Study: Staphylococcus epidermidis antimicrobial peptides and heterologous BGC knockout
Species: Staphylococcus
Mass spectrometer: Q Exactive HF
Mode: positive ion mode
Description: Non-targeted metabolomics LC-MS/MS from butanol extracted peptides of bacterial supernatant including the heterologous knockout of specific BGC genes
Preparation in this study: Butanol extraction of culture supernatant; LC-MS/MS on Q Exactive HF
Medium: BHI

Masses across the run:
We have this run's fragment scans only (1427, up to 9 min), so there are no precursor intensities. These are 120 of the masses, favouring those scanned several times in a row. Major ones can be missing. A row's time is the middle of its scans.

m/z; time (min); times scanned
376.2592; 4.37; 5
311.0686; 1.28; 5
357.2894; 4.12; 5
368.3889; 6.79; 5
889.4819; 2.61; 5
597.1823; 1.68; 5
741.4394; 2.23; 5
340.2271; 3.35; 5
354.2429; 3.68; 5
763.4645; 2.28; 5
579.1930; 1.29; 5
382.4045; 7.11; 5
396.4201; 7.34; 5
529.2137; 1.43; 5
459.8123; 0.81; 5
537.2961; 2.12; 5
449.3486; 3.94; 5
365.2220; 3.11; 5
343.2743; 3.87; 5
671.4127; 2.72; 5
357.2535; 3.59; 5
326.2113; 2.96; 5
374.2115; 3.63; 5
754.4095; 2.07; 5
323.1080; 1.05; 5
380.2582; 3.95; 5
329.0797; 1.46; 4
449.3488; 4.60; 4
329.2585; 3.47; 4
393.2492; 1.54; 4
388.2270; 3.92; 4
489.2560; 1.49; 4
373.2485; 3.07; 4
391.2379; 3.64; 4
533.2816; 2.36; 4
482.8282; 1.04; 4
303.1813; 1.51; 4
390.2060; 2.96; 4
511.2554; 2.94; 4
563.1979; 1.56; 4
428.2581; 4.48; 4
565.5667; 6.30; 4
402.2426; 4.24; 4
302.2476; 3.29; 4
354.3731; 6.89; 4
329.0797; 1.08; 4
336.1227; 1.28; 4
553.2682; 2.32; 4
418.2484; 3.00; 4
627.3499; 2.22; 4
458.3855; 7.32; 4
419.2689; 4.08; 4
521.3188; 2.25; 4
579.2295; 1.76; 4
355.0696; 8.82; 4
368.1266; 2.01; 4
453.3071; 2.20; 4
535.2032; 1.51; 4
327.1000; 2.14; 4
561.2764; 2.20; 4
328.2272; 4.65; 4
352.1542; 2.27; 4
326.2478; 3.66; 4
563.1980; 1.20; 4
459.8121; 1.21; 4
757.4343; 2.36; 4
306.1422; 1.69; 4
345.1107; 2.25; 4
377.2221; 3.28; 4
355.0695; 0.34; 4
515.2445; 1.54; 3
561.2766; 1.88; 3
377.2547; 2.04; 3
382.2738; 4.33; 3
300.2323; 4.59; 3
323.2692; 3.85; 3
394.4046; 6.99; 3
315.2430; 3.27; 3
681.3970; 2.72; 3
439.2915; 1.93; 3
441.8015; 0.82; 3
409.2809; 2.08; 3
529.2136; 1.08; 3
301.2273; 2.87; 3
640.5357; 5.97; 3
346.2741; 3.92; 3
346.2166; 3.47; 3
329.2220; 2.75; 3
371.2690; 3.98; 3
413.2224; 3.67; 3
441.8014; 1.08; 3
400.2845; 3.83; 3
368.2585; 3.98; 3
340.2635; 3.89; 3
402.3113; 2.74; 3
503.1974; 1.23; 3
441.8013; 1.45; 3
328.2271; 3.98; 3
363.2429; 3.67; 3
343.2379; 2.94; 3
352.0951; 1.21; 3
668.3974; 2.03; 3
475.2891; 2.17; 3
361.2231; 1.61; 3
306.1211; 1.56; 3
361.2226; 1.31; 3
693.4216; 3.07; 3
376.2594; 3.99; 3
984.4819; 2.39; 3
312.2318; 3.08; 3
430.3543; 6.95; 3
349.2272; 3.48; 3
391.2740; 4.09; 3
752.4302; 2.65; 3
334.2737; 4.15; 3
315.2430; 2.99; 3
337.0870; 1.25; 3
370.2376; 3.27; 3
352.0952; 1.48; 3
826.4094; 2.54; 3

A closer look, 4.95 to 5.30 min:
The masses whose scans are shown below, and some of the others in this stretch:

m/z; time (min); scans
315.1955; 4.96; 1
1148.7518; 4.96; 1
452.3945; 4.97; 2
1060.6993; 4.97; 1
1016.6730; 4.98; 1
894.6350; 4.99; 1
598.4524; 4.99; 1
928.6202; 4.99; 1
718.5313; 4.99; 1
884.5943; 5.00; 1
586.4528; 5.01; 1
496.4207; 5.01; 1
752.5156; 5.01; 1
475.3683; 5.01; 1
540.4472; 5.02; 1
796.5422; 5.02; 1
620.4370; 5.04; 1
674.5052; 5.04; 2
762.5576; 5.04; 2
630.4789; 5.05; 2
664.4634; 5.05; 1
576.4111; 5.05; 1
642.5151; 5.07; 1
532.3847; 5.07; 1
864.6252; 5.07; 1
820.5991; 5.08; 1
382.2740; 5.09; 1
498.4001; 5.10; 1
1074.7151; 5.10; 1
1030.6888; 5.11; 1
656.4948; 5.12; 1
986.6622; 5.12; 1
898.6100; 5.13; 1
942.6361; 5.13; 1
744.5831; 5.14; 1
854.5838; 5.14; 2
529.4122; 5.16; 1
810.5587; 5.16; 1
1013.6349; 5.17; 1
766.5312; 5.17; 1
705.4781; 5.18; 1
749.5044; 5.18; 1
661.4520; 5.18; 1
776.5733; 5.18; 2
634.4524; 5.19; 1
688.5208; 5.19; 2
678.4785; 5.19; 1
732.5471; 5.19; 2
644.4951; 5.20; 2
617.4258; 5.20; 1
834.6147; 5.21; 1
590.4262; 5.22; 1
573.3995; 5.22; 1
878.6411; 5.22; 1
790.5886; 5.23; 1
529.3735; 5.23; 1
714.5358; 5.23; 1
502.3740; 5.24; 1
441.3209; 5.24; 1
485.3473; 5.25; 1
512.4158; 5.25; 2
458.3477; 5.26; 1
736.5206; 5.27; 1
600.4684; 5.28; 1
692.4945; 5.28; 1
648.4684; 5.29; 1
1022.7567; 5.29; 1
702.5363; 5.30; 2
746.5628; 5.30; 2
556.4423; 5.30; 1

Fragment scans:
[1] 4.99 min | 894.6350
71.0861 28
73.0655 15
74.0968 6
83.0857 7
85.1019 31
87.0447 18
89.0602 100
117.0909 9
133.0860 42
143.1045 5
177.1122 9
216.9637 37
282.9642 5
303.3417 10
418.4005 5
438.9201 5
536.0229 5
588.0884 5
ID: Likely formula C43H88O17 ([M+NH4]+, ion C43H92NO17+).
Chance of each structure for C43H88O17 [M+NH4]+:
CCCCCCCCCCCOCCOCCOCCOCCOCCOCCOCCOCCOCCOCCOCCOCCOCCOCCOCCOCCO 38%
none of these 62%
Peak assignments:
m/z 71.0861 C5H11+
m/z 73.0655 C4H9O+
m/z 83.0857 C6H11+
m/z 85.1019 C6H13+
m/z 87.0447 C4H7O2+
m/z 89.0602 C4H9O2+
m/z 117.0909 C6H13O2+
m/z 133.0860 C6H13O3+
m/z 177.1122 C8H17O4+

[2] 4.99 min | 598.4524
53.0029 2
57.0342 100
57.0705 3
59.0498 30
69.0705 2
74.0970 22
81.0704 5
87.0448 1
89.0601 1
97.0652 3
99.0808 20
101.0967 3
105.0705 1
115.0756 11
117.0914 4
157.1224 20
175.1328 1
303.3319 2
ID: Composition C30H64NO10+; not identified further. Likely class: Organooxygen compounds.
Peak assignments:
m/z 57.0342 C3H5O+
m/z 59.0498 C3H7O+
m/z 81.0704 C6H9+
m/z 99.0808 C6H11O+
m/z 115.0756 C6H11O2+
m/z 117.0914 C6H13O2+
m/z 157.1224 C9H17O2+

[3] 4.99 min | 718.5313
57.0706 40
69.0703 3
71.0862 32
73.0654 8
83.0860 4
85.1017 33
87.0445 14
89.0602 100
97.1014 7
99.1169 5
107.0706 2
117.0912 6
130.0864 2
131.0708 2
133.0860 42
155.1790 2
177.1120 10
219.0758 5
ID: Likely formula C35H72O13 ([M+NH4]+, ion C35H76NO13+). Likely class: Organooxygen compounds.
Chance of each structure for C35H72O13 [M+NH4]+:
CCCCCCCCCCCOCCOCCOCCOCCOCCOCCOCCOCCOCCOCCOCCOCCO 48%
none of these 52%
Peak assignments:
m/z 57.0706 C4H9+
m/z 71.0862 C5H11+
m/z 73.0654 C4H9O+
m/z 83.0860 C6H11+
m/z 85.1017 C6H13+
m/z 87.0445 C4H7O2+
m/z 89.0602 C4H9O2+
m/z 97.1014 C7H13+
m/z 99.1169 C7H15+
m/z 117.0912 C6H13O2+
m/z 133.0860 C6H13O3+
m/z 177.1120 C8H17O4+

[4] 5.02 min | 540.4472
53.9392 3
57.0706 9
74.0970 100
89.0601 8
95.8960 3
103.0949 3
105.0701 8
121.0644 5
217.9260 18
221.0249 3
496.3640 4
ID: Best ion formula, uncertain: C28H62NO8+. The call may need more than this one scan.
Peak assignments:
m/z 57.0706 C4H9+
m/z 105.0701 C8H9+
m/z 121.0644 C8H9O+

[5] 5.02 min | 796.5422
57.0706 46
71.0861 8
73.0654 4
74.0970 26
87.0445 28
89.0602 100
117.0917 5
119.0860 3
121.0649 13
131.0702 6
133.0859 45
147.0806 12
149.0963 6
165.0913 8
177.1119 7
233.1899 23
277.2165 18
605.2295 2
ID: Composition C40H78NO14+; not identified further. Likely class: Benzene and substituted derivatives.
Peak assignments:
m/z 57.0706 C4H9+
m/z 71.0861 C5H11+
m/z 73.0654 C4H9O+
m/z 87.0445 C4H7O2+
m/z 89.0602 C4H9O2+
m/z 117.0917 C6H13O2+
m/z 121.0649 C8H9O+
m/z 131.0702 C6H11O3+
m/z 133.0859 C6H13O3+
m/z 147.0806 C10H11O+
m/z 149.0963 C10H13O+
m/z 165.0913 C10H13O2+
m/z 177.1119 C8H17O4+
m/z 233.1899 C16H25O+
m/z 277.2165 C18H29O2+

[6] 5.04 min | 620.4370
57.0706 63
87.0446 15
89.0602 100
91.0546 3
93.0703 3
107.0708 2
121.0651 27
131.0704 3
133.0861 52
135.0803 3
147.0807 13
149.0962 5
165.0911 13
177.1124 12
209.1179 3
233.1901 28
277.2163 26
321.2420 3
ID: Likely formula C32H58O10 ([M+NH4]+, ion C32H62NO10+).
Chance of each structure for C32H58O10 [M+NH4]+:
Igepal CA, CC(C)(C)CC(C)(C)c1ccc(OCCOCCOCCOCCOCCOCCOCCOCCOCCO)cc1 48%
CCCCCCCCc1ccc(OCCOCCOCCOCCOCCOCCOCCOCCOCCO)cc1 10%
none of these 42%
Peak assignments:
m/z 57.0706 C4H9+
m/z 87.0446 C4H7O2+
m/z 89.0602 C4H9O2+
m/z 121.0651 C8H9O+
m/z 133.0861 C6H13O3+
m/z 147.0807 C10H11O+
m/z 149.0962 C10H13O+
m/z 165.0911 C10H13O2+
m/z 177.1124 C8H17O4+
m/z 233.1901 C16H25O+
m/z 277.2163 C18H29O2+

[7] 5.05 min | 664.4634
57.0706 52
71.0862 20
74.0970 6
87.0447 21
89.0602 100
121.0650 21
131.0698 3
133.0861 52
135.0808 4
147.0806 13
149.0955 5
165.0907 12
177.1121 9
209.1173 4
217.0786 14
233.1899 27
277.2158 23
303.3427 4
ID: Likely formula C34H62O11 ([M+NH4]+, ion C34H66NO11+).
Chance of each structure for C34H62O11 [M+NH4]+:
Oxtoxynol-10, CC(C)(C)CC(C)(C)c1ccc(OCCOCCOCCOCCOCCOCCOCCOCCOCCOCCO)cc1 48%
CCCCCCCCc1ccc(OCCOCCOCCOCCOCCOCCOCCOCCOCCOCCO)cc1 10%
none of these 42%
Peak assignments:
m/z 57.0706 C4H9+
m/z 71.0862 C5H11+
m/z 87.0447 C4H7O2+
m/z 89.0602 C4H9O2+
m/z 121.0650 C8H9O+
m/z 133.0861 C6H13O3+
m/z 135.0808 C9H11O+
m/z 147.0806 C10H11O+
m/z 149.0955 C10H13O+
m/z 165.0907 C10H13O2+
m/z 177.1121 C8H17O4+
m/z 233.1899 C16H25O+

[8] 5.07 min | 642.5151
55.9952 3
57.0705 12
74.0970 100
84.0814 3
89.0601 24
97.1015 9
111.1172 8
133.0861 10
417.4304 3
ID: Composition C33H72NO10+; not identified further. Likely class: Organooxygen compounds.
Peak assignments:
m/z 57.0705 C4H9+
m/z 89.0601 C4H9O2+
m/z 97.1015 C7H13+
m/z 111.1172 C8H15+
m/z 133.0861 C6H13O3+

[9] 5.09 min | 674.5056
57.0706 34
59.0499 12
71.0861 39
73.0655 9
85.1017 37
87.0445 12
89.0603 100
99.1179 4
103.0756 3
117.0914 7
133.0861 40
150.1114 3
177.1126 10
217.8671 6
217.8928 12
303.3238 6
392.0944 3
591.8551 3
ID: [M+NH4]+ of C33H68O12; a weak lead is CCCCCCCCCCCOCCOCCOCCOCCOCCOCCOCCOCCOCCOCCOCCO or something close to it. Likely class: Organooxygen compounds.
Peak assignments:
m/z 57.0706 C4H9+
m/z 59.0499 C3H7O+
m/z 71.0861 C5H11+
m/z 73.0655 C4H9O+
m/z 85.1017 C6H13+
m/z 87.0445 C4H7O2+
m/z 89.0603 C4H9O2+
m/z 117.0914 C6H13O2+
m/z 133.0861 C6H13O3+
m/z 177.1126 C8H17O4+

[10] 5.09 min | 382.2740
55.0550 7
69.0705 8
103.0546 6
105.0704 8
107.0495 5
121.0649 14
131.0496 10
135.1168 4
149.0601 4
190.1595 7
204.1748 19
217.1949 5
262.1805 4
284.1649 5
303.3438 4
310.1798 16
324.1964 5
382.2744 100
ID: Composition C25H36NO2+; not identified further.
Peak assignments:
m/z 55.0550 C4H7+
m/z 69.0705 C5H9+
m/z 103.0546 C8H7+
m/z 105.0704 C8H9+
m/z 107.0495 C7H7O+
m/z 121.0649 C8H9O+
m/z 131.0496 C9H7O+
m/z 135.1168 C10H15+
m/z 149.0601 C9H9O2+
m/z 190.1595 C13H20N+ (C12H16O2 lost)
m/z 204.1748 C14H22N+ (C11H14O2 lost)
m/z 217.1949 C16H25+ (C9H11NO2 lost)
m/z 262.1805 C16H24NO2+ (C9H12 lost)
m/z 284.1649 C18H22NO2+ (C7H14 lost)
m/z 324.1964 C21H26NO2+ (C4H10 lost)
m/z 382.2744 C25H36NO2+ (precursor)

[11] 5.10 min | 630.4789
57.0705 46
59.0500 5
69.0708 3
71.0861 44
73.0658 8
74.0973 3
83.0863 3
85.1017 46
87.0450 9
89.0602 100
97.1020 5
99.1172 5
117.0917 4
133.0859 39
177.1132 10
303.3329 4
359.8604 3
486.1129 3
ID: [M+NH4]+ of C31H64O11; a weak lead is CCCCCCCCCCCOCCOCCOCCOCCOCCOCCOCCOCCOCCOCCO or something close to it.
Peak assignments:
m/z 57.0705 C4H9+
m/z 59.0500 C3H7O+
m/z 71.0861 C5H11+
m/z 73.0658 C4H9O+
m/z 85.1017 C6H13+
m/z 87.0450 C4H7O2+
m/z 89.0602 C4H9O2+
m/z 97.1020 C7H13+
m/z 99.1172 C7H15+
m/z 133.0859 C6H13O3+
m/z 177.1132 C8H17O4+

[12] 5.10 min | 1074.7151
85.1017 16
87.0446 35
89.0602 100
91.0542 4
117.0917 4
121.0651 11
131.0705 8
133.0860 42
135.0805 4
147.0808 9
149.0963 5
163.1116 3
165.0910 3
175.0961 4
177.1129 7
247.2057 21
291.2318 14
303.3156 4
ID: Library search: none. No formula scored well. Low-mass fragments fit 149.0963 C10H13O+, 133.0860 C6H13O3+, 131.0705 C6H11O3+, 121.0651 C8H9O+, 89.0602 C4H9O2+, 87.0446 C4H7O2+, 85.1017 C6H13+.

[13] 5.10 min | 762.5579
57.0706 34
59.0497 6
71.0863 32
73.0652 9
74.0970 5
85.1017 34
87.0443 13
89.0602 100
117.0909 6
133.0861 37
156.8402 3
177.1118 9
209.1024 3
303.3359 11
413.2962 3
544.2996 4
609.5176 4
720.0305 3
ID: Likely formula C37H76O14 ([M+NH4]+, ion C37H80NO14+). Likely class: Organooxygen compounds.
Chance of each structure for C37H76O14 [M+NH4]+:
CCCCCCCCCCCOCCOCCOCCOCCOCCOCCOCCOCCOCCOCCOCCOCCOCCO 48%
none of these 52%
Peak assignments:
m/z 57.0706 C4H9+
m/z 59.0497 C3H7O+
m/z 71.0863 C5H11+
m/z 73.0652 C4H9O+
m/z 85.1017 C6H13+
m/z 87.0443 C4H7O2+
m/z 89.0602 C4H9O2+
m/z 117.0909 C6H13O2+
m/z 133.0861 C6H13O3+
m/z 177.1118 C8H17O4+

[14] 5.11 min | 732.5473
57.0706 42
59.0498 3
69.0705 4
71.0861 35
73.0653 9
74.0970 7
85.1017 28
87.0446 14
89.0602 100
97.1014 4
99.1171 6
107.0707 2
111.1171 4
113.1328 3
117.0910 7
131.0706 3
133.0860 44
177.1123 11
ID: Likely formula C36H74O13 ([M+NH4]+, ion C36H78NO13+). Likely class: Organooxygen compounds.
Chance of each structure for C36H74O13 [M+NH4]+:
CCCCCCCCCCCCOCCOCCOCCOCCOCCOCCOCCOCCOCCOCCOCCOCCO 46%
none of these 54%
Peak assignments:
m/z 57.0706 C4H9+
m/z 71.0861 C5H11+
m/z 73.0653 C4H9O+
m/z 85.1017 C6H13+
m/z 87.0446 C4H7O2+
m/z 89.0602 C4H9O2+
m/z 99.1171 C7H15+
m/z 111.1171 C8H15+
m/z 117.0910 C6H13O2+
m/z 133.0860 C6H13O3+
m/z 177.1123 C8H17O4+

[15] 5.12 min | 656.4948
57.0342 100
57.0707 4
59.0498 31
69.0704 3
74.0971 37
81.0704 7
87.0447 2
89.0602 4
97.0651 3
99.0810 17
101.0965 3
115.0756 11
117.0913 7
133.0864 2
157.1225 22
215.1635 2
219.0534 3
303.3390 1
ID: Composition C33H70NO11+; not identified further. Likely class: Organooxygen compounds.
Peak assignments:
m/z 57.0342 C3H5O+
m/z 57.0707 C4H9+
m/z 59.0498 C3H7O+
m/z 81.0704 C6H9+
m/z 99.0810 C6H11O+
m/z 115.0756 C6H11O2+
m/z 117.0913 C6H13O2+
m/z 157.1225 C9H17O2+

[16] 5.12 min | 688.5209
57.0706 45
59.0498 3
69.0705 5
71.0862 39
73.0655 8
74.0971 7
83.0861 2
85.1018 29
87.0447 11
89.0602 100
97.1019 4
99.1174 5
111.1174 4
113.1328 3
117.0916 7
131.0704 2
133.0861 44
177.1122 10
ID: [M+NH4]+ of C34H70O12; a weak lead is CCCCCCCCCCCCOCCOCCOCCOCCOCCOCCOCCOCCOCCOCCOCCO or something close to it. Likely class: Organooxygen compounds.
Peak assignments:
m/z 57.0706 C4H9+
m/z 69.0705 C5H9+
m/z 71.0862 C5H11+
m/z 73.0655 C4H9O+
m/z 85.1018 C6H13+
m/z 87.0447 C4H7O2+
m/z 89.0602 C4H9O2+
m/z 97.1019 C7H13+
m/z 99.1174 C7H15+
m/z 117.0916 C6H13O2+
m/z 133.0861 C6H13O3+
m/z 177.1122 C8H17O4+

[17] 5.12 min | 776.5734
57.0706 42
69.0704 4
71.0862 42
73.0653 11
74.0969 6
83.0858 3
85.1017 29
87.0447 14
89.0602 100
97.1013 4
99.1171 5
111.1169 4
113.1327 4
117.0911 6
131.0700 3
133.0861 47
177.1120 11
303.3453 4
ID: Likely formula C38H78O14 ([M+NH4]+, ion C38H82NO14+). Likely class: Organooxygen compounds.
Chance of each structure for C38H78O14 [M+NH4]+:
CCCCCCCCCCCCOCCOCCOCCOCCOCCOCCOCCOCCOCCOCCOCCOCCOCCO 47%
none of these 53%
Peak assignments:
m/z 57.0706 C4H9+
m/z 69.0704 C5H9+
m/z 71.0862 C5H11+
m/z 73.0653 C4H9O+
m/z 85.1017 C6H13+
m/z 87.0447 C4H7O2+
m/z 89.0602 C4H9O2+
m/z 97.1013 C7H13+
m/z 99.1171 C7H15+
m/z 113.1327 C8H17+
m/z 117.0911 C6H13O2+
m/z 133.0861 C6H13O3+
m/z 177.1120 C8H17O4+

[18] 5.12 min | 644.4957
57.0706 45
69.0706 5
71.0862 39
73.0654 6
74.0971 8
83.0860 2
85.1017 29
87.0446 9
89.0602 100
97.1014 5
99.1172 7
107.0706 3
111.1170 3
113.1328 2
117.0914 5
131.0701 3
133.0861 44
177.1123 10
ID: [M+NH4]+ of C32H66O11; a weak lead is CCCCCCCCCCCCOCCOCCOCCOCCOCCOCCOCCOCCOCCOCCO or something close to it. Likely class: Organooxygen compounds.
Peak assignments:
m/z 57.0706 C4H9+
m/z 69.0706 C5H9+
m/z 71.0862 C5H11+
m/z 73.0654 C4H9O+
m/z 85.1017 C6H13+
m/z 87.0446 C4H7O2+
m/z 89.0602 C4H9O2+
m/z 97.1014 C7H13+
m/z 99.1172 C7H15+
m/z 117.0914 C6H13O2+
m/z 133.0861 C6H13O3+
m/z 177.1123 C8H17O4+

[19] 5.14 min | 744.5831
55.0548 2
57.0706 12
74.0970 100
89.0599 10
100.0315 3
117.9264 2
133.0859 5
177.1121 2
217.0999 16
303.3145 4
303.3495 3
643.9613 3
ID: Composition C38H82NO12+; not identified further.
Peak assignments:
m/z 57.0706 C4H9+
m/z 89.0599 C4H9O2+
m/z 133.0859 C6H13O3+

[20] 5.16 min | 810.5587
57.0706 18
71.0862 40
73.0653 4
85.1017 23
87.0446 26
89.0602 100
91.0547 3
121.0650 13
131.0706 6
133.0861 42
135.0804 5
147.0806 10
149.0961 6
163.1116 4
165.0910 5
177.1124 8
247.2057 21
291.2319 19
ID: [M+NH4]+ of C41H76O14; a weak lead is CCCCCCCCCc1ccc(OCCOCCOCCOCCOCCOCCOCCOCCOCCOCCOCCOCCOCCO)cc1 or something close to it.
Chance of each structure for C41H76O14 [M+NH4]+:
CCCCCCCCCc1ccc(OCCOCCOCCOCCOCCOCCOCCOCCOCCOCCOCCOCCOCCO)cc1 23%
CCCCCCC(C)(C)c1ccc(OCCOCCOCCOCCOCCOCCOCCOCCOCCOCCOCCOCCOCCO)cc1 5%
CCC(C)CCC(CC)c1ccc(OCCOCCOCCOCCOCCOCCOCCOCCOCCOCCOCCOCCOCCO)cc1 5%
CCCCCC(C)(CC)c1ccc(OCCOCCOCCOCCOCCOCCOCCOCCOCCOCCOCCOCCOCCO)cc1 3%
none of these 64%
Peak assignments:
m/z 57.0706 C4H9+
m/z 71.0862 C5H11+
m/z 85.1017 C6H13+
m/z 87.0446 C4H7O2+
m/z 89.0602 C4H9O2+
m/z 121.0650 C8H9O+
m/z 131.0706 C6H11O3+
m/z 133.0861 C6H13O3+
m/z 135.0804 C9H11O+
m/z 147.0806 C10H11O+
m/z 149.0961 C10H13O+
m/z 165.0910 C10H13O2+
m/z 177.1124 C8H17O4+
m/z 247.2057 C17H27O+
m/z 291.2319 C19H31O2+

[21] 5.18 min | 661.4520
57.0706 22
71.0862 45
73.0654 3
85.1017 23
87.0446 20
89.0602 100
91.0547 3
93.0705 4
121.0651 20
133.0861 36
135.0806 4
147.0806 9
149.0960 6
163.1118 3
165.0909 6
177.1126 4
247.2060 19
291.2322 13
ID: [M+H]+ of C35H64O11; a weak lead is CCCCCCCCCc1ccc(OCCOCCOCCOCCOCCOCCOCCOCCOCCOCCO)cc1 or something close to it. Likely class: Phenol ethers.
Chance of each structure for C35H64O11 [M+H]+:
CCCCCCCCCc1ccc(OCCOCCOCCOCCOCCOCCOCCOCCOCCOCCO)cc1 41%
CCCCCCCCCc1ccccc1OCCOCCOCCOCCOCCOCCOCCOCCOCCOCCO 4%
none of these 55%
Peak assignments:
m/z 57.0706 C4H9+
m/z 71.0862 C5H11+
m/z 85.1017 C6H13+
m/z 87.0446 C4H7O2+
m/z 89.0602 C4H9O2+
m/z 121.0651 C8H9O+
m/z 133.0861 C6H13O3+
m/z 147.0806 C10H11O+
m/z 149.0960 C10H13O+
m/z 165.0909 C10H13O2+
m/z 177.1126 C8H17O4+
m/z 247.2060 C17H27O+
m/z 291.2322 C19H31O2+

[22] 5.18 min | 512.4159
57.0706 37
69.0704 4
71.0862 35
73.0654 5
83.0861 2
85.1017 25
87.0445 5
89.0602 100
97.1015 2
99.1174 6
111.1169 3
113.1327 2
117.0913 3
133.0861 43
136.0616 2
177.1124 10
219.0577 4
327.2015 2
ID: [M+NH4]+ of C26H54O8; a weak lead is Dodecylheptaglycol, CCCCCCCCCCCCOCCOCCOCCOCCOCCOCCOCCO or something close to it. Likely class: Organooxygen compounds.
Peak assignments:
m/z 57.0706 C4H9+
m/z 69.0704 C5H9+
m/z 71.0862 C5H11+
m/z 73.0654 C4H9O+
m/z 85.1017 C6H13+
m/z 87.0445 C4H7O2+
m/z 89.0602 C4H9O2+
m/z 99.1174 C7H15+
m/z 133.0861 C6H13O3+
m/z 177.1124 C8H17O4+

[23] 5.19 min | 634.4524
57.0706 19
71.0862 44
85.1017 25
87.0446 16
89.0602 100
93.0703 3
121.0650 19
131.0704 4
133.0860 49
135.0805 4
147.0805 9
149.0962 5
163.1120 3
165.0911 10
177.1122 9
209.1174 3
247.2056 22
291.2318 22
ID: C33H60O10, seen as [M+NH4]+. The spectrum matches Nonoxynol-9, c1(OCCOCCOCCOCCOCCOCCOCCOCCOCCO)ccc(CCCCCCCCC)cc1 (MSI level 2). No standard was run, so an isomer is possible. Class: Phenol ethers.
Peak assignments:
m/z 57.0706 C4H9+ (piece *CCCC)
m/z 71.0862 C5H11+ (piece *CCCCC)
m/z 85.1017 C6H13+ (piece *CCCCCC)
m/z 87.0446 C4H7O2+
m/z 89.0602 C4H9O2+ (piece *CCOCCO)
m/z 93.0703 C7H9+
m/z 121.0650 C8H9O+
m/z 131.0704 C6H11O3+
m/z 133.0860 C6H13O3+ (piece *CCOCCOCCO)
m/z 135.0805 C9H11O+
m/z 147.0805 C10H11O+
m/z 149.0962 C10H13O+
m/z 163.1120 C11H15O+
m/z 165.0911 C10H13O2+
m/z 177.1122 C8H17O4+ (piece *CCOCCOCCOCCO)
m/z 209.1174 C12H17O3+
m/z 247.2056 C17H27O+ (piece *CCOc1ccc(CCCCCCCCC)cc1)
m/z 291.2318 C19H31O2+ (piece *CCOCCOc1ccc(CCCCCCCCC)cc1)

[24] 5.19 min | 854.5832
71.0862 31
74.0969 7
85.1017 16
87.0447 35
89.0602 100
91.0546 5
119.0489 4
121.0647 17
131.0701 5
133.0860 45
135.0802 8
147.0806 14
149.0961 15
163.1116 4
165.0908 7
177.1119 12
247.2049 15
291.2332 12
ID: [M+NH4]+ of C43H80O15; a weak lead is CCCCCCCCCc1ccc(OCCOCCOCCOCCOCCOCCOCCOCCOCCOCCOCCOCCOCCOCCO)cc1 or something close to it.
Chance of each structure for C43H80O15 [M+NH4]+:
CCCCCCCCCc1ccc(OCCOCCOCCOCCOCCOCCOCCOCCOCCOCCOCCOCCOCCOCCO)cc1 33%
CCC(C)CCC(CC)c1ccc(OCCOCCOCCOCCOCCOCCOCCOCCOCCOCCOCCOCCOCCOCCO)cc1 6%
CCCCCCC(C)(C)c1ccc(OCCOCCOCCOCCOCCOCCOCCOCCOCCOCCOCCOCCOCCOCCO)cc1 4%
none of these 57%
Peak assignments:
m/z 71.0862 C5H11+
m/z 85.1017 C6H13+
m/z 87.0447 C4H7O2+
m/z 89.0602 C4H9O2+
m/z 91.0546 C7H7+
m/z 121.0647 C8H9O+
m/z 131.0701 C6H11O3+
m/z 133.0860 C6H13O3+
m/z 135.0802 C9H11O+
m/z 147.0806 C10H11O+
m/z 149.0961 C10H13O+
m/z 163.1116 C11H15O+
m/z 165.0908 C10H13O2+
m/z 177.1119 C8H17O4+
m/z 291.2332 C19H31O2+

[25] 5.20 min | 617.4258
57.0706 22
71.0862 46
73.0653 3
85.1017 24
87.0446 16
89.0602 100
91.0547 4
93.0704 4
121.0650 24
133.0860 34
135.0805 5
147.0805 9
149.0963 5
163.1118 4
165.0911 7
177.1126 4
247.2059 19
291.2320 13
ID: Appears at about the same time as scan 23, and the two masses fit one molecule, C33H60O10, as [M+NH4]+ there and [M+H]+ here. [M+H]+ of C33H60O10, probably Nonoxynol-9, CCCCCCCCCc1ccc(OCCOCCOCCOCCOCCOCCOCCOCCOCCO)cc1. Likely class: Phenol ethers.
Chance of each structure for C33H60O10 [M+H]+:
Nonoxynol-9, CCCCCCCCCc1ccc(OCCOCCOCCOCCOCCOCCOCCOCCOCCO)cc1 75%
CCC(C)CC(C)(CC)c1ccc(OCCOCCOCCOCCOCCOCCOCCOCCOCCO)cc1 4%
none of these 21%
Peak assignments:
m/z 57.0706 C4H9+ (piece *CCCC)
m/z 71.0862 C5H11+ (piece *CCCCC)
m/z 85.1017 C6H13+ (piece *CCCCCC)
m/z 87.0446 C4H7O2+
m/z 89.0602 C4H9O2+ (piece *CCOCCO)
m/z 91.0547 C7H7+ benzyl/tropylium
m/z 93.0704 C7H9+
m/z 121.0650 C8H9O+
m/z 133.0860 C6H13O3+ (piece *CCOCCOCCO)
m/z 135.0805 C9H11O+
m/z 147.0805 C10H11O+
m/z 149.0963 C10H13O+
m/z 165.0911 C10H13O2+
m/z 247.2059 C17H27O+ (piece *CCOc1ccc(CCCCCCCCC)cc1)
m/z 291.2320 C19H31O2+ (piece *CCOCCOc1ccc(CCCCCCCCC)cc1)

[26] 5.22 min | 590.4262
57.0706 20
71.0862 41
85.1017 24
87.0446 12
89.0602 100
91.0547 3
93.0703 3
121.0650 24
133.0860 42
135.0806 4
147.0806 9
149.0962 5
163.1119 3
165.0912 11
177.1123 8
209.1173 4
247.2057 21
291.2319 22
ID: Likely formula C31H56O9 ([M+NH4]+, ion C31H60NO9+). Likely class: Phenol ethers.
Chance of each structure for C31H56O9 [M+NH4]+:
CCCCCCCCCc1ccc(OCCOCCOCCOCCOCCOCCOCCOCCO)cc1 42%
CCCCCCC(C)(C)c1ccc(OCCOCCOCCOCCOCCOCCOCCOCCO)cc1 7%
CCC(C)CCC(CC)c1ccc(OCCOCCOCCOCCOCCOCCOCCOCCO)cc1 3%
none of these 48%
Peak assignments:
m/z 57.0706 C4H9+
m/z 71.0862 C5H11+
m/z 85.1017 C6H13+
m/z 87.0446 C4H7O2+
m/z 121.0650 C8H9O+
m/z 147.0806 C10H11O+
m/z 149.0962 C10H13O+
m/z 165.0912 C10H13O2+
m/z 247.2057 C17H27O+
m/z 291.2319 C19H31O2+

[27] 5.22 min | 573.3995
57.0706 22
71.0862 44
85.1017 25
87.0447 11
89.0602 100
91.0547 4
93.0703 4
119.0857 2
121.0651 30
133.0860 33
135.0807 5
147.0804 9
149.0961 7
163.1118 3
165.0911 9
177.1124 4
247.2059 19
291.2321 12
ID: Elutes with scan 26, and together they fit one molecule, C31H56O9, as [M+NH4]+ there and [M+H]+ here. [M+H]+ of C31H56O9; a weak lead is CCCCCCCCCc1ccc(OCCOCCOCCOCCOCCOCCOCCOCCO)cc1 or something close to it. Likely class: Phenol ethers.
Chance of each structure for C31H56O9 [M+H]+:
CCCCCCCCCc1ccc(OCCOCCOCCOCCOCCOCCOCCOCCO)cc1 36%
CCCCCCC(C)(C)c1ccc(OCCOCCOCCOCCOCCOCCOCCOCCO)cc1 4%
CCCCC(CCCC)c1ccc(OCCOCCOCCOCCOCCOCCOCCOCCO)cc1 3%
none of these 57%
Peak assignments:
m/z 57.0706 C4H9+
m/z 71.0862 C5H11+
m/z 85.1017 C6H13+
m/z 87.0447 C4H7O2+
m/z 93.0703 C7H9+
m/z 121.0651 C8H9O+
m/z 135.0807 C9H11O+
m/z 147.0804 C10H11O+
m/z 149.0961 C10H13O+
m/z 165.0911 C10H13O2+
m/z 247.2059 C17H27O+
m/z 291.2321 C19H31O2+

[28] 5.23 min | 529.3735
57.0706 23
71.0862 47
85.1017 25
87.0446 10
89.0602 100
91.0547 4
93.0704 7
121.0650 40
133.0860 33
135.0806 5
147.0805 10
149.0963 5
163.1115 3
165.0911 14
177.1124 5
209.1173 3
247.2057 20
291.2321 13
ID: Likely formula C29H52O8 ([M+H]+, ion C29H53O8+). Likely class: Phenol ethers.
Chance of each structure for C29H52O8 [M+H]+:
CCCCCCCCCc1ccc(OCCOCCOCCOCCOCCOCCOCCO)cc1 43%
CCCCCCC(C)(C)c1ccc(OCCOCCOCCOCCOCCOCCOCCO)cc1 5%
CCCCCCCCCc1ccccc1OCCOCCOCCOCCOCCOCCOCCO 3%
none of these 49%
Peak assignments:
m/z 57.0706 C4H9+
m/z 71.0862 C5H11+
m/z 85.1017 C6H13+
m/z 87.0446 C4H7O2+
m/z 91.0547 C7H7+
m/z 93.0704 C7H9+
m/z 121.0650 C8H9O+
m/z 135.0806 C9H11O+
m/z 147.0805 C10H11O+
m/z 149.0963 C10H13O+
m/z 165.0911 C10H13O2+
m/z 247.2057 C17H27O+
m/z 291.2321 C19H31O2+

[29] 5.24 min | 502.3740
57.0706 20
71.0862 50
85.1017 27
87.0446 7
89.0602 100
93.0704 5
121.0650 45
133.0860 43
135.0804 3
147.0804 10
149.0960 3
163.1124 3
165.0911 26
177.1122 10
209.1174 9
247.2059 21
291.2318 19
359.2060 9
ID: Composition C27H52NO7+; not identified further. Likely class: Benzene and substituted derivatives.
Peak assignments:
m/z 57.0706 C4H9+
m/z 71.0862 C5H11+
m/z 85.1017 C6H13+
m/z 87.0446 C4H7O2+
m/z 93.0704 C7H9+
m/z 121.0650 C8H9O+
m/z 147.0804 C10H11O+
m/z 165.0911 C10H13O2+
m/z 209.1174 C12H17O3+
m/z 247.2059 C17H27O+

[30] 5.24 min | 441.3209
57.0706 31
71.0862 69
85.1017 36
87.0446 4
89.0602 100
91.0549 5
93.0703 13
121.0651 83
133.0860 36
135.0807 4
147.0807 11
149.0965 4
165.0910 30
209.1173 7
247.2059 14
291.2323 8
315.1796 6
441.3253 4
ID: [M+H]+ of C25H44O6; a weak lead is CCCCCCC(C)(C)c1ccc(OCCOCCOCCOCCOCCO)cc1 or something close to it.
Chance of each structure for C25H44O6 [M+H]+:
CCCCCCC(C)(C)c1ccc(OCCOCCOCCOCCOCCO)cc1 18%
CCCCCCCCCc1ccc(OCCOCCOCCOCCOCCO)cc1 13%
none of these 69%
Peak assignments:
m/z 57.0706 C4H9+
m/z 71.0862 C5H11+
m/z 85.1017 C6H13+
m/z 87.0446 C4H7O2+
m/z 91.0549 C7H7+
m/z 93.0703 C7H9+
m/z 121.0651 C8H9O+
m/z 135.0807 C9H11O+
m/z 147.0807 C10H11O+
m/z 149.0965 C10H13O+
m/z 165.0910 C10H13O2+
m/z 209.1173 C12H17O3+
m/z 247.2059 C17H27O+ (C8H18O5 lost)
m/z 291.2323 C19H31O2+ (C6H14O4 lost)
m/z 441.3253 C25H45O6+ (precursor)

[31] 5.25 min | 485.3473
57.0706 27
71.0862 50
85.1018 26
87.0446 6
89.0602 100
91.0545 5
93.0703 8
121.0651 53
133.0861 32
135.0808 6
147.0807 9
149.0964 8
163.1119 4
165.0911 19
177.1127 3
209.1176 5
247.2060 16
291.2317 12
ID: [M+H]+ of C27H48O7; a weak lead is CCCCCCCCCc1ccc(OCCOCCOCCOCCOCCOCCO)cc1 or something close to it.
Chance of each structure for C27H48O7 [M+H]+:
CCCCCCCCCc1ccc(OCCOCCOCCOCCOCCOCCO)cc1 32%
CCCCCCC(C)(C)c1ccc(OCCOCCOCCOCCOCCOCCO)cc1 12%
CCC(C)CCC(CC)c1ccc(OCCOCCOCCOCCOCCOCCO)cc1 4%
none of these 52%
Peak assignments:
m/z 57.0706 C4H9+
m/z 71.0862 C5H11+
m/z 85.1018 C6H13+
m/z 87.0446 C4H7O2+
m/z 91.0545 C7H7+
m/z 93.0703 C7H9+
m/z 121.0651 C8H9O+
m/z 135.0808 C9H11O+
m/z 147.0807 C10H11O+
m/z 149.0964 C10H13O+
m/z 165.0911 C10H13O2+
m/z 209.1176 C12H17O3+
m/z 247.2060 C17H27O+
m/z 291.2317 C19H31O2+ (C8H18O5 lost)

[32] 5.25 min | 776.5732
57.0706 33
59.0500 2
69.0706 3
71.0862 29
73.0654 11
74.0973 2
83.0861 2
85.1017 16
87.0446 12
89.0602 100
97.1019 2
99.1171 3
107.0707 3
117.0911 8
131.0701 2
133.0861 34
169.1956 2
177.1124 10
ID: Likely formula C38H78O14 ([M+NH4]+, ion C38H82NO14+).
Chance of each structure for C38H78O14 [M+NH4]+:
CCCCCCCCCCCCOCCOCCOCCOCCOCCOCCOCCOCCOCCOCCOCCOCCOCCO 47%
none of these 53%
Peak assignments:
m/z 57.0706 C4H9+
m/z 71.0862 C5H11+
m/z 73.0654 C4H9O+
m/z 85.1017 C6H13+
m/z 87.0446 C4H7O2+
m/z 89.0602 C4H9O2+
m/z 117.0911 C6H13O2+
m/z 133.0861 C6H13O3+
m/z 177.1124 C8H17O4+

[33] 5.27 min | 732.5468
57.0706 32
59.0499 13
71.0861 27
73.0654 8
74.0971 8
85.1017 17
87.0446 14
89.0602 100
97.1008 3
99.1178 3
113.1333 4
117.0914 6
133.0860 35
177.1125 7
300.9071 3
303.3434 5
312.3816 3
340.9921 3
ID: [M+NH4]+ of C36H74O13; a weak lead is CCCCCCCCCCCCOCCOCCOCCOCCOCCOCCOCCOCCOCCOCCOCCOCCO or something close to it.
Peak assignments:
m/z 57.0706 C4H9+
m/z 59.0499 C3H7O+
m/z 71.0861 C5H11+
m/z 73.0654 C4H9O+
m/z 85.1017 C6H13+
m/z 87.0446 C4H7O2+
m/z 89.0602 C4H9O2+
m/z 117.0914 C6H13O2+
m/z 133.0860 C6H13O3+
m/z 177.1125 C8H17O4+

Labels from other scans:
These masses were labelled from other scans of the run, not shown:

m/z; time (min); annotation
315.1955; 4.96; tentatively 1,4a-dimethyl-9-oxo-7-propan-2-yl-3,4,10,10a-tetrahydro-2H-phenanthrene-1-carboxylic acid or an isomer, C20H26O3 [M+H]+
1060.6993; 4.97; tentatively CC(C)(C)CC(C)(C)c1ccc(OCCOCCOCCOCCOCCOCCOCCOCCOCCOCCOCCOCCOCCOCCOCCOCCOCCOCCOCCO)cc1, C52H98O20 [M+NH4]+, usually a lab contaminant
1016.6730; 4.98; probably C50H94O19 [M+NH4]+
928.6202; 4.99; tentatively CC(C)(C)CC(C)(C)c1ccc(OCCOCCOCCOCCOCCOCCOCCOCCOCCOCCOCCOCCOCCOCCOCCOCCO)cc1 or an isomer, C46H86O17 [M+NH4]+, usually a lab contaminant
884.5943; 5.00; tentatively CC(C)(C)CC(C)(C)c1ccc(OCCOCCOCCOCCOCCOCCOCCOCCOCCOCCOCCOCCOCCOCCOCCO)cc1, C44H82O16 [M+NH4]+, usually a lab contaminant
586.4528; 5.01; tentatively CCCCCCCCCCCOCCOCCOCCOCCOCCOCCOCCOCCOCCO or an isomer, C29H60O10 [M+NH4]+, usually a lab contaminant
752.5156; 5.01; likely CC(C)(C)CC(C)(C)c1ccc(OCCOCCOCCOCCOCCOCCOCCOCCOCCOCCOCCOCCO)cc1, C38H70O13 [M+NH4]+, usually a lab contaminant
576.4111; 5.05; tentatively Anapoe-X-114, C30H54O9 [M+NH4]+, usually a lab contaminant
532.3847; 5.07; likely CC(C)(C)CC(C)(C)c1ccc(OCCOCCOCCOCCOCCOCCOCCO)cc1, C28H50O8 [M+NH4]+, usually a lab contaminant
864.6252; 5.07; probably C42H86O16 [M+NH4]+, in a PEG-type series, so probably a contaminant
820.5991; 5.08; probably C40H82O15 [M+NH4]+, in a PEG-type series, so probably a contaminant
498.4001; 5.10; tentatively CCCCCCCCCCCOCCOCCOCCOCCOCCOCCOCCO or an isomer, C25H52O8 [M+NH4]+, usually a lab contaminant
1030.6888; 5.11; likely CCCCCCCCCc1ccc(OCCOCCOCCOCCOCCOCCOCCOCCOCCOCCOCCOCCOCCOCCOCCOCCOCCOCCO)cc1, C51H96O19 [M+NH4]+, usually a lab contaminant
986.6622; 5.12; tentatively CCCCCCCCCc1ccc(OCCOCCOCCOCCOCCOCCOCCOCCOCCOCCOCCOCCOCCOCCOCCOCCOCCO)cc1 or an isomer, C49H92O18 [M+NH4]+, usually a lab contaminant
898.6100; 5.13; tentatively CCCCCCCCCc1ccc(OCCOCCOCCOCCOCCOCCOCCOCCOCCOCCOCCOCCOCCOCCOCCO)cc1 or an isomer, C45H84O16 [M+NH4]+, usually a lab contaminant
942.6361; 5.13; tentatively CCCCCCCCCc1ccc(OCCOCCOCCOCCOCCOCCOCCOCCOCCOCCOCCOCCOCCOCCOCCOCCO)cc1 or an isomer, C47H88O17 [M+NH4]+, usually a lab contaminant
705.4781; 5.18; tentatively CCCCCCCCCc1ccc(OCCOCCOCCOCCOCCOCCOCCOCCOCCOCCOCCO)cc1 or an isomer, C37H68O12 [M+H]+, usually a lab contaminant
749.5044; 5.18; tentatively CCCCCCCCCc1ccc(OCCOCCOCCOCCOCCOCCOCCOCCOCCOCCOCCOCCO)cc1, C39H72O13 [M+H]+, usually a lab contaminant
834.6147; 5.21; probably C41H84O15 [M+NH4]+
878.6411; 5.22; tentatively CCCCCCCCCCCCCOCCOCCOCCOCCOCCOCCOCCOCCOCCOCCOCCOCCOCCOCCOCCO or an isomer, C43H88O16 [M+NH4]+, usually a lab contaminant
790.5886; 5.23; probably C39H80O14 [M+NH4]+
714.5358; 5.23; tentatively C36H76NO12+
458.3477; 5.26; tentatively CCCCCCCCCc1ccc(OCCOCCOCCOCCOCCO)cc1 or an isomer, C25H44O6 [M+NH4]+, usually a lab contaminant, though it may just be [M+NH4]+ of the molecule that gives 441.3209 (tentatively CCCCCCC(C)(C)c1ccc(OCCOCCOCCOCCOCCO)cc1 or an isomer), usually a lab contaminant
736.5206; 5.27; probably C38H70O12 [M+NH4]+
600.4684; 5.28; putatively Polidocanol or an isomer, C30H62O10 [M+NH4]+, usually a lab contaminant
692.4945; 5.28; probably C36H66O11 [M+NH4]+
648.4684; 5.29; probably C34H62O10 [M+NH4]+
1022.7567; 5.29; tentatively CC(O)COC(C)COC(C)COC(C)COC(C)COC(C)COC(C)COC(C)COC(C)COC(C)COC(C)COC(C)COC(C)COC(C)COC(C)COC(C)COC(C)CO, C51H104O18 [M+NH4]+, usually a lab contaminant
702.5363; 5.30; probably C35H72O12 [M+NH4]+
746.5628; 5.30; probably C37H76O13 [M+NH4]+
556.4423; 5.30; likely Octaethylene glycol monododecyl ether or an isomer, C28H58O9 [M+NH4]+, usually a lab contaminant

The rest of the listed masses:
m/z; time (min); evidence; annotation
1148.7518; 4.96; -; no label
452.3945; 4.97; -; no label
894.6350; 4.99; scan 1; probably C43H88O17 [M+NH4]+
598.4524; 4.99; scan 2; C30H64NO10+
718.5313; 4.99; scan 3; probably C35H72O13 [M+NH4]+
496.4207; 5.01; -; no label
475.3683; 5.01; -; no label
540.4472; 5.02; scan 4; tentatively C28H62NO8+
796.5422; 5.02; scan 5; C40H78NO14+, in a PEG-type series, so probably a contaminant
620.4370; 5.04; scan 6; probably C32H58O10 [M+NH4]+
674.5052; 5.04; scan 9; tentatively CCCCCCCCCCCOCCOCCOCCOCCOCCOCCOCCOCCOCCOCCOCCO or an isomer, C33H68O12 [M+NH4]+, usually a lab contaminant
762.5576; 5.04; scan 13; probably C37H76O14 [M+NH4]+
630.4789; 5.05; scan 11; tentatively CCCCCCCCCCCOCCOCCOCCOCCOCCOCCOCCOCCOCCOCCO or an isomer, C31H64O11 [M+NH4]+, usually a lab contaminant
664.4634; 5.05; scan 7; probably C34H62O11 [M+NH4]+
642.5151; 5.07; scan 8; C33H72NO10+
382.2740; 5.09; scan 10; C25H36NO2+
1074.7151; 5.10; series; probably an ethoxylated polymer, in a series with steps of C2H4O
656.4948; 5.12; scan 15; C33H70NO11+
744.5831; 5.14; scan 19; C38H82NO12+
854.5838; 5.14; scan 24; tentatively CCCCCCCCCc1ccc(OCCOCCOCCOCCOCCOCCOCCOCCOCCOCCOCCOCCOCCOCCO)cc1 or an isomer, C43H80O15 [M+NH4]+, usually a lab contaminant
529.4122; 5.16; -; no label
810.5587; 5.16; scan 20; tentatively CCCCCCCCCc1ccc(OCCOCCOCCOCCOCCOCCOCCOCCOCCOCCOCCOCCOCCO)cc1 or an isomer, C41H76O14 [M+NH4]+, usually a lab contaminant
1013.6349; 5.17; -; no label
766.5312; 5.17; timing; probably [M+NH4]+ of the molecule that gives 749.5044 (C39H72O13), usually a lab contaminant
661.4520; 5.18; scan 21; tentatively CCCCCCCCCc1ccc(OCCOCCOCCOCCOCCOCCOCCOCCOCCOCCO)cc1 or an isomer, C35H64O11 [M+H]+, usually a lab contaminant
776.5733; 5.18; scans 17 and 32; probably C38H78O14 [M+NH4]+, in a PEG-type series, so probably a contaminant
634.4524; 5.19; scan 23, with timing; probably [M+NH4]+ of the molecule that gives 617.4258 (likely Nonoxynol-9), usually a lab contaminant
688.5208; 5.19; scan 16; tentatively CCCCCCCCCCCCOCCOCCOCCOCCOCCOCCOCCOCCOCCOCCOCCO or an isomer, C34H70O12 [M+NH4]+, usually a lab contaminant
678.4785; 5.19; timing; probably [M+NH4]+ of the molecule that gives 661.4520 (C35H64O11), usually a lab contaminant
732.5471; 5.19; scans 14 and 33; tentatively CCCCCCCCCCCCOCCOCCOCCOCCOCCOCCOCCOCCOCCOCCOCCOCCO or an isomer, C36H74O13 [M+NH4]+, usually a lab contaminant
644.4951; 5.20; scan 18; tentatively CCCCCCCCCCCCOCCOCCOCCOCCOCCOCCOCCOCCOCCOCCO or an isomer, C32H66O11 [M+NH4]+, usually a lab contaminant
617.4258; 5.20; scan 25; likely Nonoxynol-9, C33H60O10 [M+H]+, usually a lab contaminant
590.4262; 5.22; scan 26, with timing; probably [M+NH4]+ of the molecule that gives 573.3995 (tentatively CCCCCCCCCc1ccc(OCCOCCOCCOCCOCCOCCOCCOCCO)cc1 or an isomer), usually a lab contaminant
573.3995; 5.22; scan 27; tentatively CCCCCCCCCc1ccc(OCCOCCOCCOCCOCCOCCOCCOCCO)cc1 or an isomer, C31H56O9 [M+H]+, usually a lab contaminant
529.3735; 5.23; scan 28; probably C29H52O8 [M+H]+, in a PEG-type series, so probably a contaminant
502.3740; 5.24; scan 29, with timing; probably [M+NH4]+ of the molecule that gives 485.3473 (tentatively CCCCCCCCCc1ccc(OCCOCCOCCOCCOCCOCCO)cc1 or an isomer), usually a lab contaminant
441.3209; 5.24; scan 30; tentatively CCCCCCC(C)(C)c1ccc(OCCOCCOCCOCCOCCO)cc1 or an isomer, C25H44O6 [M+H]+, usually a lab contaminant
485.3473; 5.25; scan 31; tentatively CCCCCCCCCc1ccc(OCCOCCOCCOCCOCCOCCO)cc1 or an isomer, C27H48O7 [M+H]+, usually a lab contaminant
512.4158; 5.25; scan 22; tentatively Dodecylheptaglycol or an isomer, C26H54O8 [M+NH4]+, usually a lab contaminant

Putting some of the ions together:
- At 5.18 min, 2 masses probably come from one molecule, tentatively CCCCCCCCCc1ccc(OCCOCCOCCOCCOCCOCCOCCOCCOCCOCCOCCOCCO)cc1 (C39H72O13), usually a lab contaminant: 749.5044 [M+H]+ and 766.5312 [M+NH4]+.
- At 5.18 min, 2 masses probably come from one molecule, tentatively CCCCCCCCCc1ccc(OCCOCCOCCOCCOCCOCCOCCOCCOCCOCCO)cc1 or an isomer (C35H64O11), usually a lab contaminant: 661.4520 [M+H]+ and 678.4785 [M+NH4]+.
- At 5.20 min, 2 masses probably come from one molecule, likely Nonoxynol-9 (C33H60O10), usually a lab contaminant: 617.4258 [M+H]+ and 634.4524 [M+NH4]+.
- At 5.22 min, 2 masses probably come from one molecule, tentatively CCCCCCCCCc1ccc(OCCOCCOCCOCCOCCOCCOCCOCCO)cc1 or an isomer (C31H56O9), usually a lab contaminant: 573.3995 [M+H]+ and 590.4262 [M+NH4]+.
- At 5.25 min, 2 masses probably come from one molecule, tentatively CCCCCCCCCc1ccc(OCCOCCOCCOCCOCCOCCO)cc1 or an isomer (C27H48O7), usually a lab contaminant: 485.3473 [M+H]+ and 502.3740 [M+NH4]+.